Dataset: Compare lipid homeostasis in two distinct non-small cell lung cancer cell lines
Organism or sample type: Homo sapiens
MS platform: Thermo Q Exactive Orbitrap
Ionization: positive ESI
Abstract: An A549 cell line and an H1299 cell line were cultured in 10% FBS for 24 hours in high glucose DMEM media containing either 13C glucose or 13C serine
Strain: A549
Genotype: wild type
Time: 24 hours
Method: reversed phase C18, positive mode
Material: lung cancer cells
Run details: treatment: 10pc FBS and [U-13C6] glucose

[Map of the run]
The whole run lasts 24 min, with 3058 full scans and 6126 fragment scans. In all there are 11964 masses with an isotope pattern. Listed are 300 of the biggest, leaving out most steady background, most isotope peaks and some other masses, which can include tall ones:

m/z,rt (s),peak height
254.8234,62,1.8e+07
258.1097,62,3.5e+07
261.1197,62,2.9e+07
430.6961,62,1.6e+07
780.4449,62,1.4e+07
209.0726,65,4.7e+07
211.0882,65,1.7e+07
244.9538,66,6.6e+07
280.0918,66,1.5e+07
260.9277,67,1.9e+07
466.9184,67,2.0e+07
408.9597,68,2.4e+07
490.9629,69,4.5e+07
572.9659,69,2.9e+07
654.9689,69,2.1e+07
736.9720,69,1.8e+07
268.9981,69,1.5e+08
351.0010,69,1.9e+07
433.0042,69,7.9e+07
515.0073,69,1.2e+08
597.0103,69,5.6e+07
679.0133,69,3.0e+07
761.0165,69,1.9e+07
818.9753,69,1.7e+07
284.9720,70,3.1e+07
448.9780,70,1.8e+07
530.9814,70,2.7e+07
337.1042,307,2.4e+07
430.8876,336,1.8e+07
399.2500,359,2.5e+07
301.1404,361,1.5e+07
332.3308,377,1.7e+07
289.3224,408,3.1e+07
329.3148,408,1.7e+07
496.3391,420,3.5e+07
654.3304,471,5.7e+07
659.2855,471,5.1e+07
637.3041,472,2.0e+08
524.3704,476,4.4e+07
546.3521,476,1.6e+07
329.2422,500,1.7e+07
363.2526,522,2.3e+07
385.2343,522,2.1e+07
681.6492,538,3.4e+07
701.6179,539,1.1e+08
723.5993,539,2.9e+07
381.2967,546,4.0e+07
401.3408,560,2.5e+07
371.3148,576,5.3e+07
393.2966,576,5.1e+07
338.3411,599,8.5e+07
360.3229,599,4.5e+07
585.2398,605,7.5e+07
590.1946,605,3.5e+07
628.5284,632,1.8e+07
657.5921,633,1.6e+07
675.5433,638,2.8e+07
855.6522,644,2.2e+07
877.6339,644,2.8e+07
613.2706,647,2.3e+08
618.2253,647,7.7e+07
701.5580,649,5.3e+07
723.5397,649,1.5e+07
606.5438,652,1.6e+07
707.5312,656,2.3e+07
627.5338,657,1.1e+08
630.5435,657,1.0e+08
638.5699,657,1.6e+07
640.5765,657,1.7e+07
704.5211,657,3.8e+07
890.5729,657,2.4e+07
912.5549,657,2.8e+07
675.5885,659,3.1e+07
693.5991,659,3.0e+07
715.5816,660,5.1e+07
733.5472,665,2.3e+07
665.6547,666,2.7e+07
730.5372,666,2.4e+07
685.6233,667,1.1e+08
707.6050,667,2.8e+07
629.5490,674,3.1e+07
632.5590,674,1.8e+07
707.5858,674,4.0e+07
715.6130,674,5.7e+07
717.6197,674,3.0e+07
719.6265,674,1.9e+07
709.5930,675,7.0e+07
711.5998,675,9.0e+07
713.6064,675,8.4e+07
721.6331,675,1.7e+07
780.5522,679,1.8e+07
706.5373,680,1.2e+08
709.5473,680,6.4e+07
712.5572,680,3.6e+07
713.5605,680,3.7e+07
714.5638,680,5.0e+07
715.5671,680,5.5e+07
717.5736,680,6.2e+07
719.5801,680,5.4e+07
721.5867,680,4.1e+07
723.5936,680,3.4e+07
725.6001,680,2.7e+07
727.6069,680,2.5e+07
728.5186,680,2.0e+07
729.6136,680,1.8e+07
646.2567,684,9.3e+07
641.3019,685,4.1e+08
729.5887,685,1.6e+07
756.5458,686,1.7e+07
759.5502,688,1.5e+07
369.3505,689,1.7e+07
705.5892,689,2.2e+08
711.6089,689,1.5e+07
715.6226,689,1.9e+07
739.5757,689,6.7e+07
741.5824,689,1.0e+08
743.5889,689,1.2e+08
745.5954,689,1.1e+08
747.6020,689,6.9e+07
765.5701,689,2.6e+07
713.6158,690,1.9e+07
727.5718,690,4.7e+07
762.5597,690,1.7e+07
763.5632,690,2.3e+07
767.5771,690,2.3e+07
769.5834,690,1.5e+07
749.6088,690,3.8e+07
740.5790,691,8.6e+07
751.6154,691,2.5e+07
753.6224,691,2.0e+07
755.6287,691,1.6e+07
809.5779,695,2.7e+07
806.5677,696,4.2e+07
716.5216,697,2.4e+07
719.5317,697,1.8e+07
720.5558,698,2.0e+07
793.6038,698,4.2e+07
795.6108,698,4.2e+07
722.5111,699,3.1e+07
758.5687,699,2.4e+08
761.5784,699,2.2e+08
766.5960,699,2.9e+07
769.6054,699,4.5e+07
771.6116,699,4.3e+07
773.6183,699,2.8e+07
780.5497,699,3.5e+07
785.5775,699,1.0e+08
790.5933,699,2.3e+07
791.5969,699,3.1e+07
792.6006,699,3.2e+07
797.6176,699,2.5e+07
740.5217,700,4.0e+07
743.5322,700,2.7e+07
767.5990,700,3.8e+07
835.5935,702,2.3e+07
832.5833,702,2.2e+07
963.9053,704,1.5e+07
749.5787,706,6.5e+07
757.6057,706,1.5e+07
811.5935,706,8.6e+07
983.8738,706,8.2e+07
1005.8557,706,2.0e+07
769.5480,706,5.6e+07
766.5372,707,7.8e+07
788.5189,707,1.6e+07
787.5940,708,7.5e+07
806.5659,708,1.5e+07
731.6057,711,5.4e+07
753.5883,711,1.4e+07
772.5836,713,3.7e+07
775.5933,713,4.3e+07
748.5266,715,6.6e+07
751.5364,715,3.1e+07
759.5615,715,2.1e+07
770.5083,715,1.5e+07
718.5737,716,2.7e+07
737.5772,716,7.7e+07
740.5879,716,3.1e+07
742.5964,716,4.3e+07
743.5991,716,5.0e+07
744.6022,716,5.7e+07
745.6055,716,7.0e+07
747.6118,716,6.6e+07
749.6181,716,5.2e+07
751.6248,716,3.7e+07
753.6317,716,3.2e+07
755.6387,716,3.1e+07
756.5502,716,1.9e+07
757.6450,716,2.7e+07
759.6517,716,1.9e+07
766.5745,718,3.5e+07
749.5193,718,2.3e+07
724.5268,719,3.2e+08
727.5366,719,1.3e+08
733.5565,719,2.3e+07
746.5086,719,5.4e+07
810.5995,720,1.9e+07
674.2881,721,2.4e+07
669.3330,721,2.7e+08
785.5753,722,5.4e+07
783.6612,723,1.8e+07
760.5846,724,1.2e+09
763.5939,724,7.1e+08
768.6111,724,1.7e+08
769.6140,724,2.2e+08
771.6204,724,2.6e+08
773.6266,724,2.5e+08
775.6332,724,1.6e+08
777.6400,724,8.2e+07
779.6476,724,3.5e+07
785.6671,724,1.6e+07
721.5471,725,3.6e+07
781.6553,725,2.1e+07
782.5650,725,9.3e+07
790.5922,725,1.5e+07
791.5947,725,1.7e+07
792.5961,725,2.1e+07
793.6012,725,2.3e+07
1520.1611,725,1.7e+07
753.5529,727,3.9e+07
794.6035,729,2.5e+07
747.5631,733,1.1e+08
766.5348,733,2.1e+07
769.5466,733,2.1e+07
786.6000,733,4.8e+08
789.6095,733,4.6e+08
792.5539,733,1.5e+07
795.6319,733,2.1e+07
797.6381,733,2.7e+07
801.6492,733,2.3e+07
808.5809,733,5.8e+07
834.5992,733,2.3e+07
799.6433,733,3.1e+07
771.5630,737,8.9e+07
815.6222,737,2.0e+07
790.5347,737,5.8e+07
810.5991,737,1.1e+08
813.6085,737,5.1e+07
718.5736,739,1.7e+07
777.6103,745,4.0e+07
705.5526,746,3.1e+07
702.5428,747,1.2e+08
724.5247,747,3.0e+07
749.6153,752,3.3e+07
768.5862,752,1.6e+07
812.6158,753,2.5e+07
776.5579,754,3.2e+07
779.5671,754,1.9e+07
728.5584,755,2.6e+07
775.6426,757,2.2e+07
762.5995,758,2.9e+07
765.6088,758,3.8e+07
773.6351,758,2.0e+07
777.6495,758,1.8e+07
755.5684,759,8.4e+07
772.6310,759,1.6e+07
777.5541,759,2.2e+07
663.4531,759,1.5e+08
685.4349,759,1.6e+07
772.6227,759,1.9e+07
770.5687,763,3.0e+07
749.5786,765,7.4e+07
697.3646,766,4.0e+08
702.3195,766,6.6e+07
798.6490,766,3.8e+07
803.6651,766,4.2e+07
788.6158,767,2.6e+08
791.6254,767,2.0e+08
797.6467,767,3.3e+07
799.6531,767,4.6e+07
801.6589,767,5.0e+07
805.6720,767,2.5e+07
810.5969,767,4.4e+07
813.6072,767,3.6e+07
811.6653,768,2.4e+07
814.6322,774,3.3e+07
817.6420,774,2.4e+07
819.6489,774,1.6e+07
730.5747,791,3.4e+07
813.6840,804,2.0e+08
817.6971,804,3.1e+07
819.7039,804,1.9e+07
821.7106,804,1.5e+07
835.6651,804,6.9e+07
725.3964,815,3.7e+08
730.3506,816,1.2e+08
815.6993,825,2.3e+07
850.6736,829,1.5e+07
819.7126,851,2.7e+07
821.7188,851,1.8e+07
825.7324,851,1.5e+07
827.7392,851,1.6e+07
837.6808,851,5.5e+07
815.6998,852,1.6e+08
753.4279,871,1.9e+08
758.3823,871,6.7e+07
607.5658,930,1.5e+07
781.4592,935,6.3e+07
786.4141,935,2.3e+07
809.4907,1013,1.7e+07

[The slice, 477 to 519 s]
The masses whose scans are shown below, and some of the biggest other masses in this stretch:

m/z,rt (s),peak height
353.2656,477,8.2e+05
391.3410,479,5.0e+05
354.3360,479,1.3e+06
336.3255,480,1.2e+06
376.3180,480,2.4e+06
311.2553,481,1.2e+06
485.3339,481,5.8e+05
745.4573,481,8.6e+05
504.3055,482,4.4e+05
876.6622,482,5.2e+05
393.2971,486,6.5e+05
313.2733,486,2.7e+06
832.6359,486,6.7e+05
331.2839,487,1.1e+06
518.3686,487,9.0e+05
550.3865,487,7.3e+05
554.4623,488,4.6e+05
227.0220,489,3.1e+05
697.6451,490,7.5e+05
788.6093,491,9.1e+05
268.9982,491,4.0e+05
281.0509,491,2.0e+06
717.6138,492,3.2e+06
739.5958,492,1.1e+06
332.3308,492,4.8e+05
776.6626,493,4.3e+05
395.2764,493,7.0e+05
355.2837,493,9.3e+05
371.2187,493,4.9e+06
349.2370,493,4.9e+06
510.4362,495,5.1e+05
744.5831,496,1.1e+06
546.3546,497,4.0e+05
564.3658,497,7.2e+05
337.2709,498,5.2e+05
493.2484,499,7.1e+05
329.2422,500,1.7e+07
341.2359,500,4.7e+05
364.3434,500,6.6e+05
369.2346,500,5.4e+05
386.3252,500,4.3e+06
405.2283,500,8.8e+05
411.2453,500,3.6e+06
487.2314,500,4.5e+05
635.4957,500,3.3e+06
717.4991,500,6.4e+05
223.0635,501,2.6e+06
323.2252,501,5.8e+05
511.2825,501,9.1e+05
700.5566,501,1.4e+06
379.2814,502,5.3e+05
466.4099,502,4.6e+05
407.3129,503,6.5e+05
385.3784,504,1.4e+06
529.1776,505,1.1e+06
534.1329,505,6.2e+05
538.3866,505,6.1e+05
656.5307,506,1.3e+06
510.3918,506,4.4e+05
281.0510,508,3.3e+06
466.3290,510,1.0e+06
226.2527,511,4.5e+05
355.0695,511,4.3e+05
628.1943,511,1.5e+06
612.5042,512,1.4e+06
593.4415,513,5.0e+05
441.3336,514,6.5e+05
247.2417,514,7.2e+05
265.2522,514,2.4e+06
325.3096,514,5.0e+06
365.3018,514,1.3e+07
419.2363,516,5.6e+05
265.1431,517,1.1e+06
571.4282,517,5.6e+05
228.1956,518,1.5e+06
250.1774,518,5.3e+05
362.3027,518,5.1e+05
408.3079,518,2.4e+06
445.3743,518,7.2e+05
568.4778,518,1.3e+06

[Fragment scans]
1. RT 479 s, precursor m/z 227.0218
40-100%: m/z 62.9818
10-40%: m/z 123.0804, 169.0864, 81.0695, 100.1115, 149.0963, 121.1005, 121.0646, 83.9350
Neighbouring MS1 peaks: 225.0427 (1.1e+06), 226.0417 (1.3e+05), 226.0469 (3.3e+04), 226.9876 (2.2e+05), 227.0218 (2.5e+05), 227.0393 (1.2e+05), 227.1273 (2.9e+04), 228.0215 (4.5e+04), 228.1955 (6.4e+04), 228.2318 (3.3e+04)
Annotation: Formula: undetermined. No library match. The spectrum may be mixed.

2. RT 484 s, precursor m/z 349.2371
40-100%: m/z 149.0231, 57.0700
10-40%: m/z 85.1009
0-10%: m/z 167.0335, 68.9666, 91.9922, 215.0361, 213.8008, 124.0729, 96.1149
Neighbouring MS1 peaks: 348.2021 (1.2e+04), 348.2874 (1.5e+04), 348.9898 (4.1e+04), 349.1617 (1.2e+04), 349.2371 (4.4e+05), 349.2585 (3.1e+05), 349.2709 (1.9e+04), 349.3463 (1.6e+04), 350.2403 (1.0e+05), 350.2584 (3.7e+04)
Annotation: Tentatively 2-O-(8-methylnonyl) 1-O-propyl benzene-1,2-dicarboxylate, CCCOC(=O)c1ccccc1C(=O)OCCCCCCCC(C)C or a related isomer (C21H32O4, [M+H]+). Confidence 0.51. Class: Benzene and substituted derivatives.

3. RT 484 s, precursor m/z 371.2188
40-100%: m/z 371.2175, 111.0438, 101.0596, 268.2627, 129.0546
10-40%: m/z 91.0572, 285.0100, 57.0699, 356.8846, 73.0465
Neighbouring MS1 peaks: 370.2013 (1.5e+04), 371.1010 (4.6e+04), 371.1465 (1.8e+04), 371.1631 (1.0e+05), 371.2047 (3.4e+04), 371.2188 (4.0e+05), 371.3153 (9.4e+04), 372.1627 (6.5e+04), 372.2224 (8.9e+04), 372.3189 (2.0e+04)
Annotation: Elutes with scan 2, and together they fit one molecule, C21H32O4, as [M+H]+ there and [M+Na]+ here. Without that clue: Reads as siloxane background ion. A better scan would help confirm this. Confidence 0.93.

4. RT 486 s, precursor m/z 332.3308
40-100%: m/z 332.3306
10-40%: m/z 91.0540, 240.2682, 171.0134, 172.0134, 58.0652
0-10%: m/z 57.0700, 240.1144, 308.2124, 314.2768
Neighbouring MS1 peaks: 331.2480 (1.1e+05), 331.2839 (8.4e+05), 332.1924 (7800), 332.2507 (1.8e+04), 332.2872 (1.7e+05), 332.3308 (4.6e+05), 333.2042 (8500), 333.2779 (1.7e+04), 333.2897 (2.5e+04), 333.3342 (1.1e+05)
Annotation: Fragment formulas: 240.2682 C16H34N+, 91.0540 C7H7+, 58.0652 C3H8N+. Tentatively Benzyl-dimethyl-tetradecylammonium, CCCCCCCCCCCCCC[N+](C)(C)Cc1ccccc1 or a related isomer (C23H42N, [M]+). Confidence 0.59. Class: Benzene and substituted derivatives.

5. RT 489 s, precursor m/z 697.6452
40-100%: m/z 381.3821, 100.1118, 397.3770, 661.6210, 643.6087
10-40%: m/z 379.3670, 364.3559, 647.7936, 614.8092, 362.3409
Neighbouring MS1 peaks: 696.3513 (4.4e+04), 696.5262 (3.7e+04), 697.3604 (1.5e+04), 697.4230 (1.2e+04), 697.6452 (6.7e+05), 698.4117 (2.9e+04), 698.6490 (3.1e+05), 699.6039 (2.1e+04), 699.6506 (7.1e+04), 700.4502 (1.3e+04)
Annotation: Assigned product ions: 381.3821 C24H49N2O+, 100.1118 C6H14N+. Ion formula probably C42H85N2O5+. Confidence 0.81. Class: Fatty Acyls.

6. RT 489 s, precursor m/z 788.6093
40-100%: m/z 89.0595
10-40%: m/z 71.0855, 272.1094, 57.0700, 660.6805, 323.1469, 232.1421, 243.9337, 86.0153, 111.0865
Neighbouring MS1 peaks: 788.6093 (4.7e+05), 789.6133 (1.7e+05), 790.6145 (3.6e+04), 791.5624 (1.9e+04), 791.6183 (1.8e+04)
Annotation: Ion formula probably C40H86NO13+. Confidence 0.59.
Chance of each structure for C40H82O13 [M+NH4]+:
0.22 CCCCCCCCCCCCCCCCOCCOCCOCCOCCOCCOCCOCCOCCOCCOCCOCCOCCO
0.03 CCCCCCCCOCCOCCOCCOCCOCCOCCOCCOCCOCCOCCOCCOCCOCCCCCCCC
0.75 other

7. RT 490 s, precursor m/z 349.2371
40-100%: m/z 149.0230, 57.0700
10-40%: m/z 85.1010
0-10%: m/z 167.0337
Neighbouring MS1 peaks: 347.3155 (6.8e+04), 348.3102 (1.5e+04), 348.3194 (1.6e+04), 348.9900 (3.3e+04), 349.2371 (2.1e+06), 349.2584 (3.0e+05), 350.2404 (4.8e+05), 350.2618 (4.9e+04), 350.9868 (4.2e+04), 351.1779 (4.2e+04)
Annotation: Tentatively 2-O-(8-methylnonyl) 1-O-propyl benzene-1,2-dicarboxylate, CCCOC(=O)c1ccccc1C(=O)OCCCCCCCC(C)C or a related isomer (C21H32O4, [M+H]+). Confidence 0.52. Class: Benzene and substituted derivatives.

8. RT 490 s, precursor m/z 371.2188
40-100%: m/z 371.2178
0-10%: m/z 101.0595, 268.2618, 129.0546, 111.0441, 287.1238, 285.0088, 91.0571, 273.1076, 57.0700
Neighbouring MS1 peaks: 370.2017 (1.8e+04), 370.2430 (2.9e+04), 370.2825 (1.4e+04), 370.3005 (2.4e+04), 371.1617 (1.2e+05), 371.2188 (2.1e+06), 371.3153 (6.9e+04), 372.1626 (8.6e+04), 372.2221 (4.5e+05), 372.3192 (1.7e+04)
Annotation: Elutes with scan 2, and the two masses fit one molecule, C21H32O4, as [M+H]+ there and [M+Na]+ here. So this ion is probably C21H32NaO4+.

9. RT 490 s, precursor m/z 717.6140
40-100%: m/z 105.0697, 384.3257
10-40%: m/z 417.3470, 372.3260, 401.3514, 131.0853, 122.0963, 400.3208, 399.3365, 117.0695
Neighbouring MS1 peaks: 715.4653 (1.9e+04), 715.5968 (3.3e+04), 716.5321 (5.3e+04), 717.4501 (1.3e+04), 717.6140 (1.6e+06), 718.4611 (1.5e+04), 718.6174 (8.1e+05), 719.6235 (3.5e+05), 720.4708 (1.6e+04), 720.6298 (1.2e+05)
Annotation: Fragments with one fitting formula: 131.0853 C10H11+, 122.0963 C8H12N+, 117.0695 C9H9+, 105.0697 C8H9+. Candidate ion formulas, none certain: C44H81N2O5+, score 0.46. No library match.

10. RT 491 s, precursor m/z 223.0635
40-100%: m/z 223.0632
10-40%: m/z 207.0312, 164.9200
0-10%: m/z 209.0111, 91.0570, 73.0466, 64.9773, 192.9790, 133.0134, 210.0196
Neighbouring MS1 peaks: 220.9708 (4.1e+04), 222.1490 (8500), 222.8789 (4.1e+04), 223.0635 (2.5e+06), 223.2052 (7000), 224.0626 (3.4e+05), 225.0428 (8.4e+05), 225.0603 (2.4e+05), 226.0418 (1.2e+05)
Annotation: Reads as siloxane background ion. Confidence 0.95.

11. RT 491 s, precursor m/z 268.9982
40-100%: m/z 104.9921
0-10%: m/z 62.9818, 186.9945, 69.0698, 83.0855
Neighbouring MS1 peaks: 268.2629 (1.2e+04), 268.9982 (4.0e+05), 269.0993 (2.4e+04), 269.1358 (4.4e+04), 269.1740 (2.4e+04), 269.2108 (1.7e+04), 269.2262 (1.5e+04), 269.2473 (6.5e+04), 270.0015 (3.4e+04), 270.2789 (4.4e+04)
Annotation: Likely salt cluster ion: C6H9O6Na4+. Confidence 0.97.

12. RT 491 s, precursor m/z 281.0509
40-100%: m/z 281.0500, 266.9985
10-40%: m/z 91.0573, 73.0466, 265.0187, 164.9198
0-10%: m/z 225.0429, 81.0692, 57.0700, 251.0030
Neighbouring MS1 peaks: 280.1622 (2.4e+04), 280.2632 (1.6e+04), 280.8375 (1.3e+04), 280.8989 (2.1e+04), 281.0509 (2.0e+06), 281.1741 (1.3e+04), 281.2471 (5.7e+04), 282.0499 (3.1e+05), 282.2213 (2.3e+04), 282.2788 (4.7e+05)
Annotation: Reads as siloxane background ion. Confidence 0.95.

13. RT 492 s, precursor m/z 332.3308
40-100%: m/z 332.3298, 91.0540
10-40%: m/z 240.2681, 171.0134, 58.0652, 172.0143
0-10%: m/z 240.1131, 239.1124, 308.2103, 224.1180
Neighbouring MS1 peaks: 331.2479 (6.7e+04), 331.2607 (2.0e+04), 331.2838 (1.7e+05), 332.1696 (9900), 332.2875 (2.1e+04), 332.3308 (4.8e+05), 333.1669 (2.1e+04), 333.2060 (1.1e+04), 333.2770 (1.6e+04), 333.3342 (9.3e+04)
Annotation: Tentatively Benzyl-dimethyl-tetradecylammonium, CCCCCCCCCCCCCC[N+](C)(C)Cc1ccccc1 or a related isomer (C23H42N, [M]+). Confidence 0.61. Class: Benzene and substituted derivatives.

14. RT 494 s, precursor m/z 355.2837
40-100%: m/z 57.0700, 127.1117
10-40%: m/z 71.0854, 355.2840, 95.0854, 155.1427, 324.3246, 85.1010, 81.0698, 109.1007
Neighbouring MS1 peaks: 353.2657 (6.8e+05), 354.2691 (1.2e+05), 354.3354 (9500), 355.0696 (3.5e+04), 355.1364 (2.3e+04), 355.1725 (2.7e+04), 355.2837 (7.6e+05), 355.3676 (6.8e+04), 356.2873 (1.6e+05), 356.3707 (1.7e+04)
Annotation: Composition C21H39O4+; not identified further. Confidence 1.00. Class: Glycerolipids.

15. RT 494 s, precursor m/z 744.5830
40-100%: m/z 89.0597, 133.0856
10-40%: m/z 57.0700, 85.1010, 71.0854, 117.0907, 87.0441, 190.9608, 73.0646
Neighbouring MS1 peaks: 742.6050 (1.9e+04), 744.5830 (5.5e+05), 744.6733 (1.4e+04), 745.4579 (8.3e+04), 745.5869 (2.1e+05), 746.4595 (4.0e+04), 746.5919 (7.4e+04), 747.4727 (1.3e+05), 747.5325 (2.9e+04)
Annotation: Assigned product ions: 133.0856 C6H13O3+, 89.0597 C4H9O2+. Likely formula C38H78O12 ([M+NH4]+, ion C38H82NO12+). Confidence 0.95. Class: Organooxygen compounds.
Chance of each structure for C38H78O12 [M+NH4]+:
0.44 CCCCCCCCCCCCCCCCOCCOCCOCCOCCOCCOCCOCCOCCOCCOCCOCCO
0.56 other

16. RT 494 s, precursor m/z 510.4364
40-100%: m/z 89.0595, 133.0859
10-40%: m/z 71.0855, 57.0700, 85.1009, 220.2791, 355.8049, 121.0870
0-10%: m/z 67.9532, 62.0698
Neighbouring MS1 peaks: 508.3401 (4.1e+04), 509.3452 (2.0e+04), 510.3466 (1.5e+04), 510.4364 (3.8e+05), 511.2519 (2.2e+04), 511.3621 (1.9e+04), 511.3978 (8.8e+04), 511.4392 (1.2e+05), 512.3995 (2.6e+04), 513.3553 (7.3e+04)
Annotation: Tentatively CCCCCCCCCCCCCCCOCCOCCOCCOCCOCCOCCO or a related isomer (C27H56O7, [M+NH4]+). Confidence 0.53. Class: Organooxygen compounds.
Chance of each structure for C27H56O7 [M+NH4]+:
0.45 CCCCCCCCCCCCCCCOCCOCCOCCOCCOCCOCCO
0.55 other

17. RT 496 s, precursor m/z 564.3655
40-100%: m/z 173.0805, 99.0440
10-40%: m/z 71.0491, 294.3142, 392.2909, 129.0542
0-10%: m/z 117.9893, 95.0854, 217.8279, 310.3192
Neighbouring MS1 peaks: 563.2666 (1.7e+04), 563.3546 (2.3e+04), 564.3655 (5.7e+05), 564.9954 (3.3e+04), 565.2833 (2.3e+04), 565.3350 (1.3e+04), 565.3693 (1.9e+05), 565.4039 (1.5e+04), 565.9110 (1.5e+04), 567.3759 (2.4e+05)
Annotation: Ion formula probably C28H55NO8P+.

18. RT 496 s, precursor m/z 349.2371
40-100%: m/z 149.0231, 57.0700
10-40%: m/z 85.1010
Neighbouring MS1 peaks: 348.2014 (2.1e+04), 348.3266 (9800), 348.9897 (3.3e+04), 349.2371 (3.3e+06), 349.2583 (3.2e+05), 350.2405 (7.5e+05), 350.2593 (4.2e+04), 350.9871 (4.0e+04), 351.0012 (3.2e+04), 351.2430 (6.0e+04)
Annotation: Tentatively 2-O-(8-methylnonyl) 1-O-propyl benzene-1,2-dicarboxylate, CCCOC(=O)c1ccccc1C(=O)OCCCCCCCC(C)C or a related isomer (C21H32O4, [M+H]+). Confidence 0.52. Class: Benzene and substituted derivatives.

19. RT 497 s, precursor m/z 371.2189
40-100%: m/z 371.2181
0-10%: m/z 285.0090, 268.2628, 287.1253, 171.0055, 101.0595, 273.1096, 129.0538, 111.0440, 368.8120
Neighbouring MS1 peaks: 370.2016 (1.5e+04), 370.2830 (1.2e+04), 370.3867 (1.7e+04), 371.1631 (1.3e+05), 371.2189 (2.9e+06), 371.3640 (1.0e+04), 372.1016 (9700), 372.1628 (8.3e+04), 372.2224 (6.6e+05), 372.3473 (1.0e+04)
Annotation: This mass peaks at the same time as that of scan 2, and the two masses fit one molecule, C21H32O4, as [M+H]+ there and [M+Na]+ here. The ion is then C21H32NaO4+.

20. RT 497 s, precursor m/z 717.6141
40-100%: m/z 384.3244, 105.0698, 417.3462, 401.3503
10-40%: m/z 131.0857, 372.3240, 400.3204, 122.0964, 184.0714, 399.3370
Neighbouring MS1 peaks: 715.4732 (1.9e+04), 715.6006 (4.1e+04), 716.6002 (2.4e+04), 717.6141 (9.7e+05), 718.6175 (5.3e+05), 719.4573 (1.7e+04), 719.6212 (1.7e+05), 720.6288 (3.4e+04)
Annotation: Fragments with one fitting formula: 131.0857 C10H11+, 122.0964 C8H12N+, 105.0698 C8H9+. Candidate ion formulas, none certain: C44H81N2O5+, score 0.44. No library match.

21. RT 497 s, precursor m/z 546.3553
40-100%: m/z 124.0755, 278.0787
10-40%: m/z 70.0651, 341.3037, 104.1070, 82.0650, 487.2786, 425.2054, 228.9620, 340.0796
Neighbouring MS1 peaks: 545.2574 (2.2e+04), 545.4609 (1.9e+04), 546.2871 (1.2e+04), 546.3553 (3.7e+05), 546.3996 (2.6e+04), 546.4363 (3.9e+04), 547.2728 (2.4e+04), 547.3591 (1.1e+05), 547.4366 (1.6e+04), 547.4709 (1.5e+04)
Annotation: Tentatively the lipid PE 23:1 (C28H54NO8P, [M+H-H2O]+). Another ion of the same compound would help confirm this. Confidence 0.51.

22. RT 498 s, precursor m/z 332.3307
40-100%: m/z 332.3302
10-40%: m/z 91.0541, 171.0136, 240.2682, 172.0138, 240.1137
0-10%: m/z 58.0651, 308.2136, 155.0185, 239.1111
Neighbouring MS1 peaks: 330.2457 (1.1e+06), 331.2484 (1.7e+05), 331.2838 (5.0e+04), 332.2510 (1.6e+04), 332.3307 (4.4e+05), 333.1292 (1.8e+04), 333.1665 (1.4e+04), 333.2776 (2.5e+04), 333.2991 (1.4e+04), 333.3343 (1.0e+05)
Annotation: Tentatively Benzyl-dimethyl-tetradecylammonium, CCCCCCCCCCCCCC[N+](C)(C)Cc1ccccc1 or a related isomer (C23H42N, [M]+).

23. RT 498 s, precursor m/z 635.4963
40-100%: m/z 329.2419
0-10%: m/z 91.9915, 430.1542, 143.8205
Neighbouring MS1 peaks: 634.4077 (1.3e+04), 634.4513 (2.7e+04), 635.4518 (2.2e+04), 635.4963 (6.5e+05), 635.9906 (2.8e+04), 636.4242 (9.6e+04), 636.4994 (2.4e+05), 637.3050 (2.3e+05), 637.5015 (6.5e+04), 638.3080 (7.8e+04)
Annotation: Candidate ion formulas, none certain: C37H67N2O6+, score 0.09. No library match.

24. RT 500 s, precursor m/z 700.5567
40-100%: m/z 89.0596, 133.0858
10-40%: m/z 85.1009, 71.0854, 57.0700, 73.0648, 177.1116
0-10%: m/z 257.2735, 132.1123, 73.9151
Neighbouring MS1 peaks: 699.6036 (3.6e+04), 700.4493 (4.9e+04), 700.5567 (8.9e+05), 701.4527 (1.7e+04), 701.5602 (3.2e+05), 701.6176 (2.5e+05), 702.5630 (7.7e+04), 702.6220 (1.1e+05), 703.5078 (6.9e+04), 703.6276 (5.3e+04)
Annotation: Fragment formulas: 133.0858 C6H13O3+, 89.0596 C4H9O2+. Likely formula C36H74O11 ([M+NH4]+, ion C36H78NO11+). Confidence 0.96. Class: Organooxygen compounds.
Chance of each structure for C36H74O11 [M+NH4]+:
0.51 CCCCCCCCCCCCCCCCOCCOCCOCCOCCOCCOCCOCCOCCOCCOCCO
0.49 other

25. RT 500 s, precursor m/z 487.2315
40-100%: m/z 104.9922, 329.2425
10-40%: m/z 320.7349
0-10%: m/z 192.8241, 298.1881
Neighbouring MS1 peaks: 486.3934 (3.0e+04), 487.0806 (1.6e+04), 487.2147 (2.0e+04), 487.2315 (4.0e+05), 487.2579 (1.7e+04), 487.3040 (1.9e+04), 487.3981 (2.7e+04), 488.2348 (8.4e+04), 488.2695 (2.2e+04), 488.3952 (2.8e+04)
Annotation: Candidate ion formulas, none certain: C22H40N4O2PS2+, score 0.21. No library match.

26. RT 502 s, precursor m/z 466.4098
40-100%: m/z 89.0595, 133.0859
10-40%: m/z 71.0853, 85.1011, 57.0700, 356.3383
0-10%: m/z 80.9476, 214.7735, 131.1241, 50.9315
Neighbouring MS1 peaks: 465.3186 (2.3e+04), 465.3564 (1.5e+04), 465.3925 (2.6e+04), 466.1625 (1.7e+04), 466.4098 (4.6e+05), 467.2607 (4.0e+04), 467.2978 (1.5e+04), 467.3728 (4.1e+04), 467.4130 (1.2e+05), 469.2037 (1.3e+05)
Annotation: Likely formula C25H52O6 ([M+NH4]+, ion C25H56NO6+). Confidence 0.94. Class: Organooxygen compounds.

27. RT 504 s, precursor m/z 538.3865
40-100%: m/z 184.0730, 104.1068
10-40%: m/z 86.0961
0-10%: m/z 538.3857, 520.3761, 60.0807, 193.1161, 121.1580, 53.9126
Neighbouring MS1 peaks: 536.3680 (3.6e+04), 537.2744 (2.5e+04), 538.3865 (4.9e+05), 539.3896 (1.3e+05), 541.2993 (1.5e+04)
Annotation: Fragments: 184.0730 C5H15NO4P+, 104.1068 C5H14NO+, 86.0961 C5H12N+. Level 3: LPC 19:0 | C27H56NO7P | [M+H]+.

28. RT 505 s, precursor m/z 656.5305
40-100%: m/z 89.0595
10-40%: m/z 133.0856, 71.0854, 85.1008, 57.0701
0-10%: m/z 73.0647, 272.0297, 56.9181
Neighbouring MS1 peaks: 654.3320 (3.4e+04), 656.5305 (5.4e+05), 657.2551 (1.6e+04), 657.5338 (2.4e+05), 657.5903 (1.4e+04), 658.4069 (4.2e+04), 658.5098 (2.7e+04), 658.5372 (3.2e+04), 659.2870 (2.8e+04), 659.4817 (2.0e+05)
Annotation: Fragment formulas: 85.1008 C6H13+, 71.0854 C5H11+. Likely CCCCCCCCCCCCCCCCOCCOCCOCCOCCOCCOCCOCCOCCOCCO or a close isomer (C34H70O10, [M+NH4]+). Confidence 0.70. Class: Organooxygen compounds.

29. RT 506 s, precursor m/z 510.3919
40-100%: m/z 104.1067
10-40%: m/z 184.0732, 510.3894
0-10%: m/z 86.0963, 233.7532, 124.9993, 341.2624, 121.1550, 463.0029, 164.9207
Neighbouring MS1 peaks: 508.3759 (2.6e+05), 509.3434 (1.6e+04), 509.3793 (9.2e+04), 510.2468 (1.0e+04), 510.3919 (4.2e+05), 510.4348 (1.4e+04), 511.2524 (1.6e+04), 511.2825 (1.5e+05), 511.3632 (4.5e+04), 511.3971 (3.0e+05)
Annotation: Fragments with one fitting formula: 104.1067 C5H14NO+, 86.0963 C5H12N+. Formula: undetermined. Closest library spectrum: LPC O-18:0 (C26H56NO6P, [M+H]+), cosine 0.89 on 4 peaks; too weak to name it.

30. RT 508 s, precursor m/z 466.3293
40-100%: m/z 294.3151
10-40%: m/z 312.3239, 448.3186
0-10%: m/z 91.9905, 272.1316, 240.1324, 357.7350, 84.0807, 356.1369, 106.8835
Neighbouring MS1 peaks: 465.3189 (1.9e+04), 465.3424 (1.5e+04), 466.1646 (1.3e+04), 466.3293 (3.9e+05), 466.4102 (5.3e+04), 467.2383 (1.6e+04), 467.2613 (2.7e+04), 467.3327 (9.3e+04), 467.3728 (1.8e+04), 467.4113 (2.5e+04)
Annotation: Likely formula C23H48NO6P ([M+H]+, ion C23H49NO6P+). Confidence 0.93. Class: Glycerophospholipids.

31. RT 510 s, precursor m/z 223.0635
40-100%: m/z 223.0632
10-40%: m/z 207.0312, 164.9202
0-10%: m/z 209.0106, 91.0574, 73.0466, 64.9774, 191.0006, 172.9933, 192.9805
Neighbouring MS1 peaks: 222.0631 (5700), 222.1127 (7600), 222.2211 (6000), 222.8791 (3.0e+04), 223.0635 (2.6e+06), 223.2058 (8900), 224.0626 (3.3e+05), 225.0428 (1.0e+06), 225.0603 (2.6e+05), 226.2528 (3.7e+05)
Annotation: Reads as siloxane background ion. Confidence 0.95.

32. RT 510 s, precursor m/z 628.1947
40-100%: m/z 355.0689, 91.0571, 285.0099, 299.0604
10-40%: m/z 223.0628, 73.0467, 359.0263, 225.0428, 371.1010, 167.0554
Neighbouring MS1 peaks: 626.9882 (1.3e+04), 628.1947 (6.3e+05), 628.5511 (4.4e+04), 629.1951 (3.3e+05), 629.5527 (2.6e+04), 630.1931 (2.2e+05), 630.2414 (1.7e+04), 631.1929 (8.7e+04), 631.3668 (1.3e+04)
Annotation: Reads as siloxane background ion. Confidence 0.95.

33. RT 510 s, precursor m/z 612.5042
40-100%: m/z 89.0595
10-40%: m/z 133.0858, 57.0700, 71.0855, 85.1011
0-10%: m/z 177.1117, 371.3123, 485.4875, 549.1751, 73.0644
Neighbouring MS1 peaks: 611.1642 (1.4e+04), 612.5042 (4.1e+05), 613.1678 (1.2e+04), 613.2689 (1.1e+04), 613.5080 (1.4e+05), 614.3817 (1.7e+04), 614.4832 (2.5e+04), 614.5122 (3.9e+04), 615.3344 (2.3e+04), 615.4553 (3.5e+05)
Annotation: Assigned ions: 85.1011 C6H13+, 73.0644 C4H9O+, 71.0855 C5H11+, 57.0700 C4H9+. Tentatively CCCCCCCCCCCCCCCCOCCOCCOCCOCCOCCOCCOCCOCCO or a related isomer (C32H66O9, [M+NH4]+). Confidence 0.67. Class: Organooxygen compounds.

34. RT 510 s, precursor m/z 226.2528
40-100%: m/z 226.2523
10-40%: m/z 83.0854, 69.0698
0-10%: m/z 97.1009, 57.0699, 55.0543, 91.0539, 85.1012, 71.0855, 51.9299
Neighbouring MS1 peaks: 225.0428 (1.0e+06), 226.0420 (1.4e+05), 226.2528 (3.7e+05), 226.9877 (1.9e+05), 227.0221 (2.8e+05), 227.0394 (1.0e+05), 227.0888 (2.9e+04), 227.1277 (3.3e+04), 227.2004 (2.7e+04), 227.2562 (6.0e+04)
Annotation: Composition C15H32N+; not identified further. Confidence 1.00.

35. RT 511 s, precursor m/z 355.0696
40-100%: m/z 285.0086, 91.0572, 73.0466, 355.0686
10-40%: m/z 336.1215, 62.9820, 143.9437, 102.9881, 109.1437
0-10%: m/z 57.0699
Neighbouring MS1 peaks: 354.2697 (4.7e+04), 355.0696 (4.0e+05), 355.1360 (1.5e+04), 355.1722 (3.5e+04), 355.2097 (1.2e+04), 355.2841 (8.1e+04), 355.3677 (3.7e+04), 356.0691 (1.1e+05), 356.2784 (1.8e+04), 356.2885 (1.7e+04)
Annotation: Reads as siloxane background ion. Confidence 0.95.

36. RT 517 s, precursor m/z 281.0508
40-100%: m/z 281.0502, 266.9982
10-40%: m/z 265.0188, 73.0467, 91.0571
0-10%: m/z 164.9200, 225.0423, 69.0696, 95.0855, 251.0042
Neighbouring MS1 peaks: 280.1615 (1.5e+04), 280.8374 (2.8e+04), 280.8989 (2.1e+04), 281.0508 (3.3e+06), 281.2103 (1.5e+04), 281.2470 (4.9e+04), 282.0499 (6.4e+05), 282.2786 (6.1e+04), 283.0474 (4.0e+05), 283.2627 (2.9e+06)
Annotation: Reads as siloxane background ion. Confidence 0.95.

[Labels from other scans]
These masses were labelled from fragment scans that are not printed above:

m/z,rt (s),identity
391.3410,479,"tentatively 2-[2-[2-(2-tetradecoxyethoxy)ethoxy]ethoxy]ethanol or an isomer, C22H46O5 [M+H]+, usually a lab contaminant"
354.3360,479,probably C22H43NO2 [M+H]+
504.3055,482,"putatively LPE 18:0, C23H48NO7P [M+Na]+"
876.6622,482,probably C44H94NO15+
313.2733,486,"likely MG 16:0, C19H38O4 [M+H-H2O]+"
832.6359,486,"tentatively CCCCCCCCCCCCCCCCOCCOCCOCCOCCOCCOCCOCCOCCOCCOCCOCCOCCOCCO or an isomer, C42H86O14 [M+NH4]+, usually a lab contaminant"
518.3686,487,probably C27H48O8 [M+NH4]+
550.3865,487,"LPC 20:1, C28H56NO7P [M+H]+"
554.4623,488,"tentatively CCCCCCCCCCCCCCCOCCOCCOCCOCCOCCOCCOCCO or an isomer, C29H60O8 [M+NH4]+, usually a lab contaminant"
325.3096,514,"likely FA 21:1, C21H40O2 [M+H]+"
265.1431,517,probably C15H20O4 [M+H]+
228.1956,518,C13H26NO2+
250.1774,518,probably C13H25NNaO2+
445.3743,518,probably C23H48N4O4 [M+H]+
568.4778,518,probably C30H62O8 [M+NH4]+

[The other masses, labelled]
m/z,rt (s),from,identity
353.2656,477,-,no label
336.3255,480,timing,probably [M+H-H2O]+ of the molecule that gives 354.3360 (C22H43NO2)
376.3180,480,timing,probably [M+Na]+ of the molecule that gives 354.3360 (C22H43NO2)
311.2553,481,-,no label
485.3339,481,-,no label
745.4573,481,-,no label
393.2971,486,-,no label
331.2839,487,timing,probably [M+H]+ of the molecule that gives 313.2733 (likely MG 16:0)
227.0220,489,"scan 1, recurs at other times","no label (perhaps background, or a peak's tail)"
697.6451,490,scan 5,tentatively C42H85N2O5+
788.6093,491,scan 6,tentatively C40H86NO13+
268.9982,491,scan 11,probably a salt cluster ion
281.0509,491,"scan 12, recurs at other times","probably a siloxane background ion (perhaps background, or a peak's tail)"
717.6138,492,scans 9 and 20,no label
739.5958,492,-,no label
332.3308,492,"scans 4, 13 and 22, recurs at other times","tentatively Benzyl-dimethyl-tetradecylammonium or an isomer, C23H42N [M]+, usually a lab contaminant (perhaps background, or a peak's tail)"
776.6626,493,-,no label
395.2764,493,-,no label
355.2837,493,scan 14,C21H39O4+
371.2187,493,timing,"probably [M+Na]+ of the molecule that gives 349.2370 (C21H32O4), usually a lab contaminant"
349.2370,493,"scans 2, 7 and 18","tentatively 2-O-(8-methylnonyl) 1-O-propyl benzene-1,2-dicarboxylate or an isomer, C21H32O4 [M+H]+, usually a lab contaminant"
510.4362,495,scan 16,"tentatively CCCCCCCCCCCCCCCOCCOCCOCCOCCOCCOCCO or an isomer, C27H56O7 [M+NH4]+, usually a lab contaminant"
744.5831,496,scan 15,probably C38H78O12 [M+NH4]+
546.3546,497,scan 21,"tentatively PE 23:1, C28H54NO8P [M+H-H2O]+"
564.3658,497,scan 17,tentatively C28H55NO8P+
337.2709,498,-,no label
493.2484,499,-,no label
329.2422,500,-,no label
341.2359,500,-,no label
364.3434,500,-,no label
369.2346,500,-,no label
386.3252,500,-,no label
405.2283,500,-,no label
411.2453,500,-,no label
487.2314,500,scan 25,no label
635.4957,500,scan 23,no label
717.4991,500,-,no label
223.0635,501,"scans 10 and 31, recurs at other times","probably a siloxane background ion (perhaps background, or a peak's tail)"
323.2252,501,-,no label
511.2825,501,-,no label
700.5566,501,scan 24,probably C36H74O11 [M+NH4]+
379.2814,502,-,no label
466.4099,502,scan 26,probably C25H52O6 [M+NH4]+
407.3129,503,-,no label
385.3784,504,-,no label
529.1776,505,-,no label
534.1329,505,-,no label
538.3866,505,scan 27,"LPC 19:0, C27H56NO7P [M+H]+"
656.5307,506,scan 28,"likely CCCCCCCCCCCCCCCCOCCOCCOCCOCCOCCOCCOCCOCCOCCO or an isomer, C34H70O10 [M+NH4]+, usually a lab contaminant"
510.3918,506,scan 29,no label
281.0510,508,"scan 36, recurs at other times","probably a siloxane background ion (perhaps background, or a peak's tail)"
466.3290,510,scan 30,probably C23H48NO6P [M+H]+
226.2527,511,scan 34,C15H32N+
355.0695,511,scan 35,probably a siloxane background ion
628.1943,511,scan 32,probably a siloxane background ion
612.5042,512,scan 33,"tentatively CCCCCCCCCCCCCCCCOCCOCCOCCOCCOCCOCCOCCOCCO or an isomer, C32H66O9 [M+NH4]+, usually a lab contaminant"
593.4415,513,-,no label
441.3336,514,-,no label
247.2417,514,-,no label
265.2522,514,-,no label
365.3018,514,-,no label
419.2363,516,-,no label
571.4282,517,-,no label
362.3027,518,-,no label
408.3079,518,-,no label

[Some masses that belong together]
- At 479 s, 3 masses probably come from one molecule, C22H43NO2: 354.3360 [M+H]+, 376.3180 [M+Na]+ and 336.3255 [M+H-H2O]+.
- At 486 s, 2 masses probably come from one molecule, likely MG 16:0 (C19H38O4): 313.2733 [M+H-H2O]+ and 331.2839 [M+H]+.
- At 493 s, 2 masses probably come from one molecule, tentatively 2-O-(8-methylnonyl) 1-O-propyl benzene-1,2-dicarboxylate or an isomer (C21H32O4), usually a lab contaminant: 349.2370 [M+H]+ and 371.2187 [M+Na]+.